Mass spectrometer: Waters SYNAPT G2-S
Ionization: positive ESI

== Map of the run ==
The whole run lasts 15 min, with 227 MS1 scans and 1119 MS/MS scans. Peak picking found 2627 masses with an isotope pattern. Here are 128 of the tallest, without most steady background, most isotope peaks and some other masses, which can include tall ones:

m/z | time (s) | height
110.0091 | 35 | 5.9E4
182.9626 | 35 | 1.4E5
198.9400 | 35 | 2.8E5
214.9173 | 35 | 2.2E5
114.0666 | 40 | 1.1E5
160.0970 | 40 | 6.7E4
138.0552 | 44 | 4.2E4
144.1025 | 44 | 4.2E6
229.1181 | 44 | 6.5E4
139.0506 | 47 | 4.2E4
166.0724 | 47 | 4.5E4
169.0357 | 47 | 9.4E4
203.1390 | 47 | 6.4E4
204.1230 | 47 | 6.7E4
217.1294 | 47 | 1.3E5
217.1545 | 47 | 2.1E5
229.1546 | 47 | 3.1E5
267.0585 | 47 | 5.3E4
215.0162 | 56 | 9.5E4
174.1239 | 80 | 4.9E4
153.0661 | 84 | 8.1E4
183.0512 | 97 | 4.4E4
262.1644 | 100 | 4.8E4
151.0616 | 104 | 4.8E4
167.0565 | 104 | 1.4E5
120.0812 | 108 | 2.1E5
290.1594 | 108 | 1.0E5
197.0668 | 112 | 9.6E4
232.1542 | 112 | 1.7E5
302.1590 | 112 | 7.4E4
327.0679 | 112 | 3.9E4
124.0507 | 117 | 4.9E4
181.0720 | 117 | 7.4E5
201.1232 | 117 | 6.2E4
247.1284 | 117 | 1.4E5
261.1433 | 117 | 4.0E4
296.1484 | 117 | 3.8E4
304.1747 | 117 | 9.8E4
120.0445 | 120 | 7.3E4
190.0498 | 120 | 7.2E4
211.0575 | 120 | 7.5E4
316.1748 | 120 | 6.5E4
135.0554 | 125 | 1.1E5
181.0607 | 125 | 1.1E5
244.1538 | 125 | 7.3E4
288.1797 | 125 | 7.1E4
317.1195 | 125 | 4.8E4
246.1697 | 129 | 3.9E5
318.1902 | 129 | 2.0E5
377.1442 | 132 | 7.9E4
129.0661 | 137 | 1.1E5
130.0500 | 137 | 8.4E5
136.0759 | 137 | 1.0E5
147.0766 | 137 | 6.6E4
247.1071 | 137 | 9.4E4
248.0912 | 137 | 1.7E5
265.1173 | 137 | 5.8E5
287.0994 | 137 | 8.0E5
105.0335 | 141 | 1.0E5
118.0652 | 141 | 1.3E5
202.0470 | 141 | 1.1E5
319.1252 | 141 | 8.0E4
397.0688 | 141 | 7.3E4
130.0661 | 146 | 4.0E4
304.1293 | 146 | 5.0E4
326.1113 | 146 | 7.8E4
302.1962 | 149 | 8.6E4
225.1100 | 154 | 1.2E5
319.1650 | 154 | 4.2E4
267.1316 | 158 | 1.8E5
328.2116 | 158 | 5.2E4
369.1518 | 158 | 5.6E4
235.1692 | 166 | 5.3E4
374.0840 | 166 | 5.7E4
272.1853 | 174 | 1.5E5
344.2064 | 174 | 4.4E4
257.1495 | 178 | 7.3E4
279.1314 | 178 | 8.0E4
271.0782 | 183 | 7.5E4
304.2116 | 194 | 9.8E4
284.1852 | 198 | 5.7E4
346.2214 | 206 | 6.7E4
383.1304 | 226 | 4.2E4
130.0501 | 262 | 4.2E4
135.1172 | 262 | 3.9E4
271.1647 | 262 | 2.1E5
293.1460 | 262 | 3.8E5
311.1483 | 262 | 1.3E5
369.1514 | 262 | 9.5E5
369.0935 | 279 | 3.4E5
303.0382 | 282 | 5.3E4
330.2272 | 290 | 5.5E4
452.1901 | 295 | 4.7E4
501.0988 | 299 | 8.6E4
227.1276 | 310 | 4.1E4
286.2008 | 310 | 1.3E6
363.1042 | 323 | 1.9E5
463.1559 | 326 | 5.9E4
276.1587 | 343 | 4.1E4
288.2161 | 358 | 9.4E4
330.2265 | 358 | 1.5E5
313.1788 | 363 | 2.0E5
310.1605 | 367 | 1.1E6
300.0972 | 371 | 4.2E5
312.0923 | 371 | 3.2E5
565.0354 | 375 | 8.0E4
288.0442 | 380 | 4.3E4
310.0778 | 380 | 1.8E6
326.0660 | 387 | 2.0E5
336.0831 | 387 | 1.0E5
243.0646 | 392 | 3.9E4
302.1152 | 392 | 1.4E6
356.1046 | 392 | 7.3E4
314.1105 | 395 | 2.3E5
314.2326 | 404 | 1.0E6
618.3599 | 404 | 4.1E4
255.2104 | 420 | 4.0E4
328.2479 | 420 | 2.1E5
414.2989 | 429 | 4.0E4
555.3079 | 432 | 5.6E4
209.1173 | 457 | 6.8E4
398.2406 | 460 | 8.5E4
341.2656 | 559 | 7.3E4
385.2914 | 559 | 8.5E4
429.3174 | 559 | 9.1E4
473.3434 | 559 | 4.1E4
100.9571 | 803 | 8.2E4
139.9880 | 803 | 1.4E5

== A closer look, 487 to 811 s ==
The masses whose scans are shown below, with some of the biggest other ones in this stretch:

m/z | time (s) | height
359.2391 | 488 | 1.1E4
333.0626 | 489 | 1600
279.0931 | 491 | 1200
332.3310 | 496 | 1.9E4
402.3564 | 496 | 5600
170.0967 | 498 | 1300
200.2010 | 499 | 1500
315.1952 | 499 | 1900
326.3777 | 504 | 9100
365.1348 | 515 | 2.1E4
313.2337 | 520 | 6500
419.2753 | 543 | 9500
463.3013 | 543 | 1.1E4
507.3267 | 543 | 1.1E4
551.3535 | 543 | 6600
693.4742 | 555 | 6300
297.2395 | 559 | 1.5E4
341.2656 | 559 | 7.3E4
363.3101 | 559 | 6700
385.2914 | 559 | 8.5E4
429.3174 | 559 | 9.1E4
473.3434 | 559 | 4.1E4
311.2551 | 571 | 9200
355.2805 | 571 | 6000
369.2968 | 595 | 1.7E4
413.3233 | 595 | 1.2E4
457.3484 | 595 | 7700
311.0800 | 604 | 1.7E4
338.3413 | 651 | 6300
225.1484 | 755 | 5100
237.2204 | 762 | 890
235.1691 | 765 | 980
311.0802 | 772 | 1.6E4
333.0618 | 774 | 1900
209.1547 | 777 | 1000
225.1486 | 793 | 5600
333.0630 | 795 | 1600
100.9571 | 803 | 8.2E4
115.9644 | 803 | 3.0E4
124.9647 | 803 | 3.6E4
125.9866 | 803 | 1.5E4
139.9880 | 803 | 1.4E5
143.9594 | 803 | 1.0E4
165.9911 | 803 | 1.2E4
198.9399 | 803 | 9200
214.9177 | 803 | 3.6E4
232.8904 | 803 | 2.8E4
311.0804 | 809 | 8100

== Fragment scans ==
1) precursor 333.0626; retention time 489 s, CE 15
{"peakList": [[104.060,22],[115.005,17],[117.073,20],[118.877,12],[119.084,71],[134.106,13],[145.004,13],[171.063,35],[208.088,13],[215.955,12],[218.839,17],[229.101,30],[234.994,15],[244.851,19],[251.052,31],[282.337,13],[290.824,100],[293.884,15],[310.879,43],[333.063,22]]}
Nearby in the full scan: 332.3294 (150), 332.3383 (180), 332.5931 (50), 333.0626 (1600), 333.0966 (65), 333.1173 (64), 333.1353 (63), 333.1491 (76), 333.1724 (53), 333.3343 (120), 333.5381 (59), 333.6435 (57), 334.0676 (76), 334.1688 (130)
Composition C12H14N4NaO4S+; not identified further. Another ion of the same compound would help confirm this.

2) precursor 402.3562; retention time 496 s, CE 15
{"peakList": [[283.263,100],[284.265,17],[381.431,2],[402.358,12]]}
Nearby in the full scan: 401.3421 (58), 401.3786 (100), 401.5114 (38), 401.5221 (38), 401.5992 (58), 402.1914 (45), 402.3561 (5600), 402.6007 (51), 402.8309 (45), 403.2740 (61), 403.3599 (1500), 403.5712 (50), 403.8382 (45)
Ion formula probably C23H48NO4+. Estimated probability 0.57.
Annotated peaks:
  283.263: C18H35O2+
  402.358: C23H48NO4+ precursor

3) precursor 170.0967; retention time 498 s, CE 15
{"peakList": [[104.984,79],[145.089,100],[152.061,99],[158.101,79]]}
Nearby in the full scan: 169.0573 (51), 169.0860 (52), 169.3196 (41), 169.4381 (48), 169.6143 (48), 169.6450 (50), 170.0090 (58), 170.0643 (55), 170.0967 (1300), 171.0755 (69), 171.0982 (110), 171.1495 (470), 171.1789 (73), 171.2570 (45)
Ion formula probably C12H12N+. This scan alone may not settle the call. Estimated probability 0.88.

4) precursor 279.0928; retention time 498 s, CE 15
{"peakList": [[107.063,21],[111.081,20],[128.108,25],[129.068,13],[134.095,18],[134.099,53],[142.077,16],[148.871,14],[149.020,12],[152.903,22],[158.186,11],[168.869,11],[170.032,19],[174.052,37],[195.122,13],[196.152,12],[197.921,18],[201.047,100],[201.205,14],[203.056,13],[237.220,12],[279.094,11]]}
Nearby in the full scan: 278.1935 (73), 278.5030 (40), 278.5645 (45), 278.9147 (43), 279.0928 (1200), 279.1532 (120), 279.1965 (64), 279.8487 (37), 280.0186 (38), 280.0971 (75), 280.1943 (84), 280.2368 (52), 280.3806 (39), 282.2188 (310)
Composition C18H16OP+; not identified further. This scan alone may not settle the call. Some main peaks are unassigned, so the spectrum may be mixed.

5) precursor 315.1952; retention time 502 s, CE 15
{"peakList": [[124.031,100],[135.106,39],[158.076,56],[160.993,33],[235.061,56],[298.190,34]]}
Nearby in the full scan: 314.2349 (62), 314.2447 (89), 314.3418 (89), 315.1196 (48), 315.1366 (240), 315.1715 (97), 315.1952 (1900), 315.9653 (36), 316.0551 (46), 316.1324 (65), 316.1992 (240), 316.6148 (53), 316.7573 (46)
Ion formula probably C20H27O3+. This scan alone may not settle the call. Some main peaks are unassigned, so the spectrum may be mixed.

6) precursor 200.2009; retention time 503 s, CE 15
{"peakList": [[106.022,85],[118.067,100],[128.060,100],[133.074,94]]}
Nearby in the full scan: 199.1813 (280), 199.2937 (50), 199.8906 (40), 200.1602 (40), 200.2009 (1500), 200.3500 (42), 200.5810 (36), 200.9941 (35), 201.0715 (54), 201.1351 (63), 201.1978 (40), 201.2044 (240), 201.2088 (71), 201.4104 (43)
Ion formula probably C12H26NO+. This scan alone may not settle the call. Some main peaks are unassigned, so the spectrum may be mixed.

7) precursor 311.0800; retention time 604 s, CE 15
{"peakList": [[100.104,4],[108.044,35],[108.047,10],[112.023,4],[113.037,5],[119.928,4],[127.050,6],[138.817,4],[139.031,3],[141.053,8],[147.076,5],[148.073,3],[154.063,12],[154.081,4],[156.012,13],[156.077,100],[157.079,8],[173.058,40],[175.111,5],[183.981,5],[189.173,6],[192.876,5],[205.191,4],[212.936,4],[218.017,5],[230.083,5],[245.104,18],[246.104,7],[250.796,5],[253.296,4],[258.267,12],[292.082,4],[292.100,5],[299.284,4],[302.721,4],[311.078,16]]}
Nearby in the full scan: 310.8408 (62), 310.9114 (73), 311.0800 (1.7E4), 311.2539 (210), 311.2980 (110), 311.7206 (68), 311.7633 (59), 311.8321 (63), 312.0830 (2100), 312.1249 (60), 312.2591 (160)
Likely Sulfadimethoxine, COc1cc(NS(=O)(=O)c2ccc(N)cc2)nc(OC)n1 (C12H14N4O4S, [M+H]+). Estimated probability 0.75. Likely class: Benzene and substituted derivatives.
Annotated peaks:
  108.044: C6H6NO+
  108.047: C3H10NOS+
  113.037: C9H5+
  127.050: C5H7N2O2+
  147.076: C5H11N2O3+
  156.012: C6H6NO2S+ (piece *S(=O)(=O)c1ccc(N)cc1)
  156.077: C6H10N3O2+ (piece *Nc1cc(OC)nc(OC)n1)
  245.104: C12H13N4O2+ (H2O2S lost)
  311.078: C12H15N4O4S+ precursor
Candidates for C12H14N4O4S [M+H]+, with the chance of each:
  Sulfadimethoxine, COc1cc(NS(=O)(=O)c2ccc(N)cc2)nc(OC)n1: 0.75
  Sulfadoxine, COc1ncnc(NS(=O)(=O)c2ccc(N)cc2)c1OC: 0.12
  sulphamoprine, COc1cc(OC)nc(NS(=O)(=O)c2ccc(N)cc2)n1: 0.10
  not listed: 0.03

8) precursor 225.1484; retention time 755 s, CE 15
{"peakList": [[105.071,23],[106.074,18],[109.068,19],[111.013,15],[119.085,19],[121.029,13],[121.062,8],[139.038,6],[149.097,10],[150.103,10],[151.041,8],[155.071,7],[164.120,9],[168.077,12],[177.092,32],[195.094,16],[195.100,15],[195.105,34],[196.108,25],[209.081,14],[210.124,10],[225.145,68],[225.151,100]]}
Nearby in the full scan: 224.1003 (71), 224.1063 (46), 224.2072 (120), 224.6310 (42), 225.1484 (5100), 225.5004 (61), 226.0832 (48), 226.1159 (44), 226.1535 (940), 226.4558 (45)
Ion formula probably C13H21O3+.

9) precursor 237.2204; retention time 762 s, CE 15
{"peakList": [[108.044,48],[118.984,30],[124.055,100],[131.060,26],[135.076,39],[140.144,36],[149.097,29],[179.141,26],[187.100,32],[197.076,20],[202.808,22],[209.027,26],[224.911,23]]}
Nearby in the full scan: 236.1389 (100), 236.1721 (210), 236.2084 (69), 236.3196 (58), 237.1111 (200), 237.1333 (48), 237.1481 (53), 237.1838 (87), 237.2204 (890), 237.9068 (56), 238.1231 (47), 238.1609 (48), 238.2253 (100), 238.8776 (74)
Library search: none. Formula: undetermined. The spectrum may be mixed.

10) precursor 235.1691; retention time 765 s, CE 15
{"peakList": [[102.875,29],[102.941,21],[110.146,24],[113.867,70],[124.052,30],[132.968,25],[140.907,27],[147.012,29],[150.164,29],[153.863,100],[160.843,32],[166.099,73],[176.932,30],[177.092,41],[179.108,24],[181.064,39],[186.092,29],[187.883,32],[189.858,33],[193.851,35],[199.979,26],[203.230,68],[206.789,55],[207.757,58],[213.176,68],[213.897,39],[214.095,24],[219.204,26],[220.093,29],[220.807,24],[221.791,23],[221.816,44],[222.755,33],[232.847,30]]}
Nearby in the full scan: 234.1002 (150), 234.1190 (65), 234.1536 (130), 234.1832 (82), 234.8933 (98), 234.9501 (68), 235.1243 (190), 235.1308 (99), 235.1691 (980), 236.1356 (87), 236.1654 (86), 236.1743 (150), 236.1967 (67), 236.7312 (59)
Ion formula probably C15H23O2+. Some main peaks are unassigned, so the spectrum may be mixed. The spectrum may be mixed.

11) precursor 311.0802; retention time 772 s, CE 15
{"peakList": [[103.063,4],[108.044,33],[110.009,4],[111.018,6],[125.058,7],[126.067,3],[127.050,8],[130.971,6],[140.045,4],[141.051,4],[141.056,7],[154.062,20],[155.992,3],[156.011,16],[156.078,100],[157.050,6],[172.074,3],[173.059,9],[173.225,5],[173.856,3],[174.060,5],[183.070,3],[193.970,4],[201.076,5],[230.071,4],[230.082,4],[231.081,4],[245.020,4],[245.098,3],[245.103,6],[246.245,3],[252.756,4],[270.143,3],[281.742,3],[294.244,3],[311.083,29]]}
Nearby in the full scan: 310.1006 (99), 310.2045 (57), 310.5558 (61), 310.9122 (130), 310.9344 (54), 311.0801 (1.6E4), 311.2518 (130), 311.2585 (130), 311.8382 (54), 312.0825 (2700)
[M+H]+ of C12H14N4O4S; best candidate, uncertain: Sulfadimethoxine, COc1cc(NS(=O)(=O)c2ccc(N)cc2)nc(OC)n1. Estimated probability 0.60.
Annotated peaks:
  108.044: C6H6NO+
  111.018: C4H3N2O2+
  127.050: C5H7N2O2+
  140.045: C5H6N3O2+
  141.056: C7H9O3+
  154.062: C6H8N3O2+
  156.011: C6H6NO2S+
  174.060: C7H12NO2S+
  201.076: C10H9N4O+
  245.103: C12H13N4O2+ (H2O2S lost)
  311.083: C12H15N4O4S+ precursor
Candidates for C12H14N4O4S [M+H]+, with the chance of each:
  Sulfadimethoxine, COc1cc(NS(=O)(=O)c2ccc(N)cc2)nc(OC)n1: 0.60
  Sulfadoxine, COc1ncnc(NS(=O)(=O)c2ccc(N)cc2)c1OC: 0.21
  sulphamoprine, COc1cc(OC)nc(NS(=O)(=O)c2ccc(N)cc2)n1: 0.15
  not listed: 0.04

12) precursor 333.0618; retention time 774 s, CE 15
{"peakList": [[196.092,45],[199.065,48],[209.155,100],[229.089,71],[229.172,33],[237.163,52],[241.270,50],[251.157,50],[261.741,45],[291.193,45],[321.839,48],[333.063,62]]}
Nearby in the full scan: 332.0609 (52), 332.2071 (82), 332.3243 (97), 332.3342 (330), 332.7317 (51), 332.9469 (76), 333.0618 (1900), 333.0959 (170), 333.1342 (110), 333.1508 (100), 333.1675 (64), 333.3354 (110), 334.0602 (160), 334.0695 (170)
Composition C12H14N4NaO4S+; not identified further. Another ion of the same compound would help confirm this. Some main peaks are unassigned, so the spectrum may be mixed.

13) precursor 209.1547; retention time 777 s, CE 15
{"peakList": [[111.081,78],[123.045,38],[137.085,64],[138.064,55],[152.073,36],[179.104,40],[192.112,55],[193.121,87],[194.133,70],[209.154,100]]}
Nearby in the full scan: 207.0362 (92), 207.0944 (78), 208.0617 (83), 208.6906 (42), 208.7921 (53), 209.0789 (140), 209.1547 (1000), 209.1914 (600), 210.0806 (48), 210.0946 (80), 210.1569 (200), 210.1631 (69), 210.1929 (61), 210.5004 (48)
Ion formula probably C13H21O2+. This scan alone may not settle the call. The spectrum may be mixed.

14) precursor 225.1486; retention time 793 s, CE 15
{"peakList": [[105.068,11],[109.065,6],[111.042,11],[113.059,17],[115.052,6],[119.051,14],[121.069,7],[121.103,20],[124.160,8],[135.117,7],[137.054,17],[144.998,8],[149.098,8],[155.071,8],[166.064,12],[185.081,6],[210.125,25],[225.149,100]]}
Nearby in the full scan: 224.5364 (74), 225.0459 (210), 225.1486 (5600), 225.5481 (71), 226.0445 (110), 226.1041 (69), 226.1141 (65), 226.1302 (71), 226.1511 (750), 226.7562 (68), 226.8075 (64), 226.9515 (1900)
Ion formula probably C13H21O3+. This scan alone may not settle the call.

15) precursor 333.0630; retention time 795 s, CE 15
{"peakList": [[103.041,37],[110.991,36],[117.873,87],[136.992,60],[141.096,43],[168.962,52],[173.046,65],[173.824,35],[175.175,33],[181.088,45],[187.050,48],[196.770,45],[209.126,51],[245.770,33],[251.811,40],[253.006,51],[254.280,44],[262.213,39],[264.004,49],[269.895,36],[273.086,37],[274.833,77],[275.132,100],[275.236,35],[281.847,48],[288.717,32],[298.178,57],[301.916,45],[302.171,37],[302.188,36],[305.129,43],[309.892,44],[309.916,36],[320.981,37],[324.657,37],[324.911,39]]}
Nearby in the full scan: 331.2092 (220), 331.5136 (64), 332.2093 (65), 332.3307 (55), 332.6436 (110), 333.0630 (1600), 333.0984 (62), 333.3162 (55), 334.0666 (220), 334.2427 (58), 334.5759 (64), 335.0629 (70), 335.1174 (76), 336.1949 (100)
Composition C12H14N4NaO4S+; not identified further. Another ion of the same compound would help confirm this. Some main peaks are unassigned, so the spectrum may be mixed.

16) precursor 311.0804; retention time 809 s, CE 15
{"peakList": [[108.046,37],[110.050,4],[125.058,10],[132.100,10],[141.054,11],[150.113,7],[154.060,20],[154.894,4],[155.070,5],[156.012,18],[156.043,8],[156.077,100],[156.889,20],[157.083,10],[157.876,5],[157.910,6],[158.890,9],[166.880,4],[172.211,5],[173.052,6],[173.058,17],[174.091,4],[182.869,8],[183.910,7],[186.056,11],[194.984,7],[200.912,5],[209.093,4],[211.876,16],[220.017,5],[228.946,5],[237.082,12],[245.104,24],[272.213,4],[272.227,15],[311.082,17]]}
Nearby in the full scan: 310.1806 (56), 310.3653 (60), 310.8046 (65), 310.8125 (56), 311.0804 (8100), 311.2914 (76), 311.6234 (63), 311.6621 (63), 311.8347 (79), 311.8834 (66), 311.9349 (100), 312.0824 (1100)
Likely Sulfadimethoxine, COc1cc(NS(=O)(=O)c2ccc(N)cc2)nc(OC)n1 (C12H14N4O4S, [M+H]+). Estimated probability 0.76.
Annotated peaks:
  108.046: C6H6NO+
  141.054: C7H9O3+
  154.060: C6H8N3O2+ (piece *Nc1cc(OC)nc(OC)n1)
  155.070: C8H11O3+
  156.012: C6H6NO2S+ (piece *S(=O)(=O)c1ccc(N)cc1)
  156.077: C6H10N3O2+ (piece *Nc1cc(OC)nc(OC)n1)
  174.091: C11H12NO+
  186.056: C11H8NO2+
  209.093: C10H13N2O3+
  220.017: C9H6N3O2S+ (C3H9NO2 lost)
  245.104: C12H13N4O2+ (H2O2S lost)
  311.082: C12H15N4O4S+ precursor
Candidates for C12H14N4O4S [M+H]+, with the chance of each:
  Sulfadimethoxine, COc1cc(NS(=O)(=O)c2ccc(N)cc2)nc(OC)n1: 0.76
  sulphamoprine, COc1cc(OC)nc(NS(=O)(=O)c2ccc(N)cc2)n1: 0.12
  Sulfadoxine, COc1ncnc(NS(=O)(=O)c2ccc(N)cc2)c1OC: 0.08
  not listed: 0.04

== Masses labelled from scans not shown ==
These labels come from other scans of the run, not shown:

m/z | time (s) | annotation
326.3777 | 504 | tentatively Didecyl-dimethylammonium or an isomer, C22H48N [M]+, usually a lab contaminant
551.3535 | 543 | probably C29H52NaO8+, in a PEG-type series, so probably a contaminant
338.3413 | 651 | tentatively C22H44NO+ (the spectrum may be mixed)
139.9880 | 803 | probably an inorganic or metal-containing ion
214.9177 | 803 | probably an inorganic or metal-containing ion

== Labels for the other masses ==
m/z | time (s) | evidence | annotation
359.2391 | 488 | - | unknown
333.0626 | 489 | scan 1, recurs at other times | probably C12H14N4NaO4S+ (perhaps background, or a peak's tail)
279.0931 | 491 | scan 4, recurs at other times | probably C18H16OP+ (the spectrum may be mixed) (perhaps background, or a peak's tail)
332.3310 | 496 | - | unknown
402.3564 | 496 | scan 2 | tentatively C23H48NO4+
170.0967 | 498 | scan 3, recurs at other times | tentatively C12H12N+ (perhaps background, or a peak's tail)
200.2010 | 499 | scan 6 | tentatively C12H26NO+ (the spectrum may be mixed)
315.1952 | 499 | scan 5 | tentatively C20H27O3+ (the spectrum may be mixed)
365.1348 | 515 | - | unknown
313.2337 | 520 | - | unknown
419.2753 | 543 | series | probably a PEG-type polymer or detergent, in a series 44.026 Da apart in neutral mass
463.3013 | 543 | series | probably a PEG-type polymer or detergent, in a series 44.026 Da apart in neutral mass
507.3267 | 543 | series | probably a PEG-type polymer or detergent, in a series 44.026 Da apart in neutral mass
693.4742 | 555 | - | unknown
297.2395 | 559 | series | probably a PEG-type polymer or detergent, in a series 44.026 Da apart in neutral mass
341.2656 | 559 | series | probably a PEG-type polymer or detergent, in a series 44.026 Da apart in neutral mass
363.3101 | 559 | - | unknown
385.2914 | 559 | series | probably a PEG-type polymer or detergent, in a series 44.026 Da apart in neutral mass
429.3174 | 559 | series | probably a PEG-type polymer or detergent, in a series 44.026 Da apart in neutral mass
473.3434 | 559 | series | probably a PEG-type polymer or detergent, in a series 44.026 Da apart in neutral mass
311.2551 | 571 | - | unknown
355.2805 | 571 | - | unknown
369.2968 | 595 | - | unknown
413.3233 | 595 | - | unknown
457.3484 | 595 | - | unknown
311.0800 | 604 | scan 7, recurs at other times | likely Sulfadimethoxine, C12H14N4O4S [M+H]+, often an added standard (perhaps background, or a peak's tail)
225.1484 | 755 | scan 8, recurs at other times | tentatively C13H21O3+ (perhaps background, or a peak's tail)
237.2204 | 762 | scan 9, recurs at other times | unknown (perhaps background, or a peak's tail)
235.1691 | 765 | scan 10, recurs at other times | tentatively C15H23O2+ (the spectrum may be mixed) (perhaps background, or a peak's tail)
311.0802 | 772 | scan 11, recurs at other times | tentatively Sulfadimethoxine, C12H14N4O4S [M+H]+, often an added standard (perhaps background, or a peak's tail)
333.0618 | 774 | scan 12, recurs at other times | probably C12H14N4NaO4S+ (the spectrum may be mixed) (perhaps background, or a peak's tail)
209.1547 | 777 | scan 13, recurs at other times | tentatively C13H21O2+ (the spectrum may be mixed) (perhaps background, or a peak's tail)
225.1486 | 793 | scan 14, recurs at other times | tentatively C13H21O3+ (perhaps background, or a peak's tail)
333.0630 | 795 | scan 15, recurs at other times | probably C12H14N4NaO4S+ (the spectrum may be mixed) (perhaps background, or a peak's tail)
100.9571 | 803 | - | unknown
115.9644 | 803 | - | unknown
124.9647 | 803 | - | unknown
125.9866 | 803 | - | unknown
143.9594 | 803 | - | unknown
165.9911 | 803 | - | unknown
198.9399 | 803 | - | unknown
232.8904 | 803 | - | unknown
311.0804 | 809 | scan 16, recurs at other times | likely Sulfadimethoxine, C12H14N4O4S [M+H]+, often an added standard (perhaps background, or a peak's tail)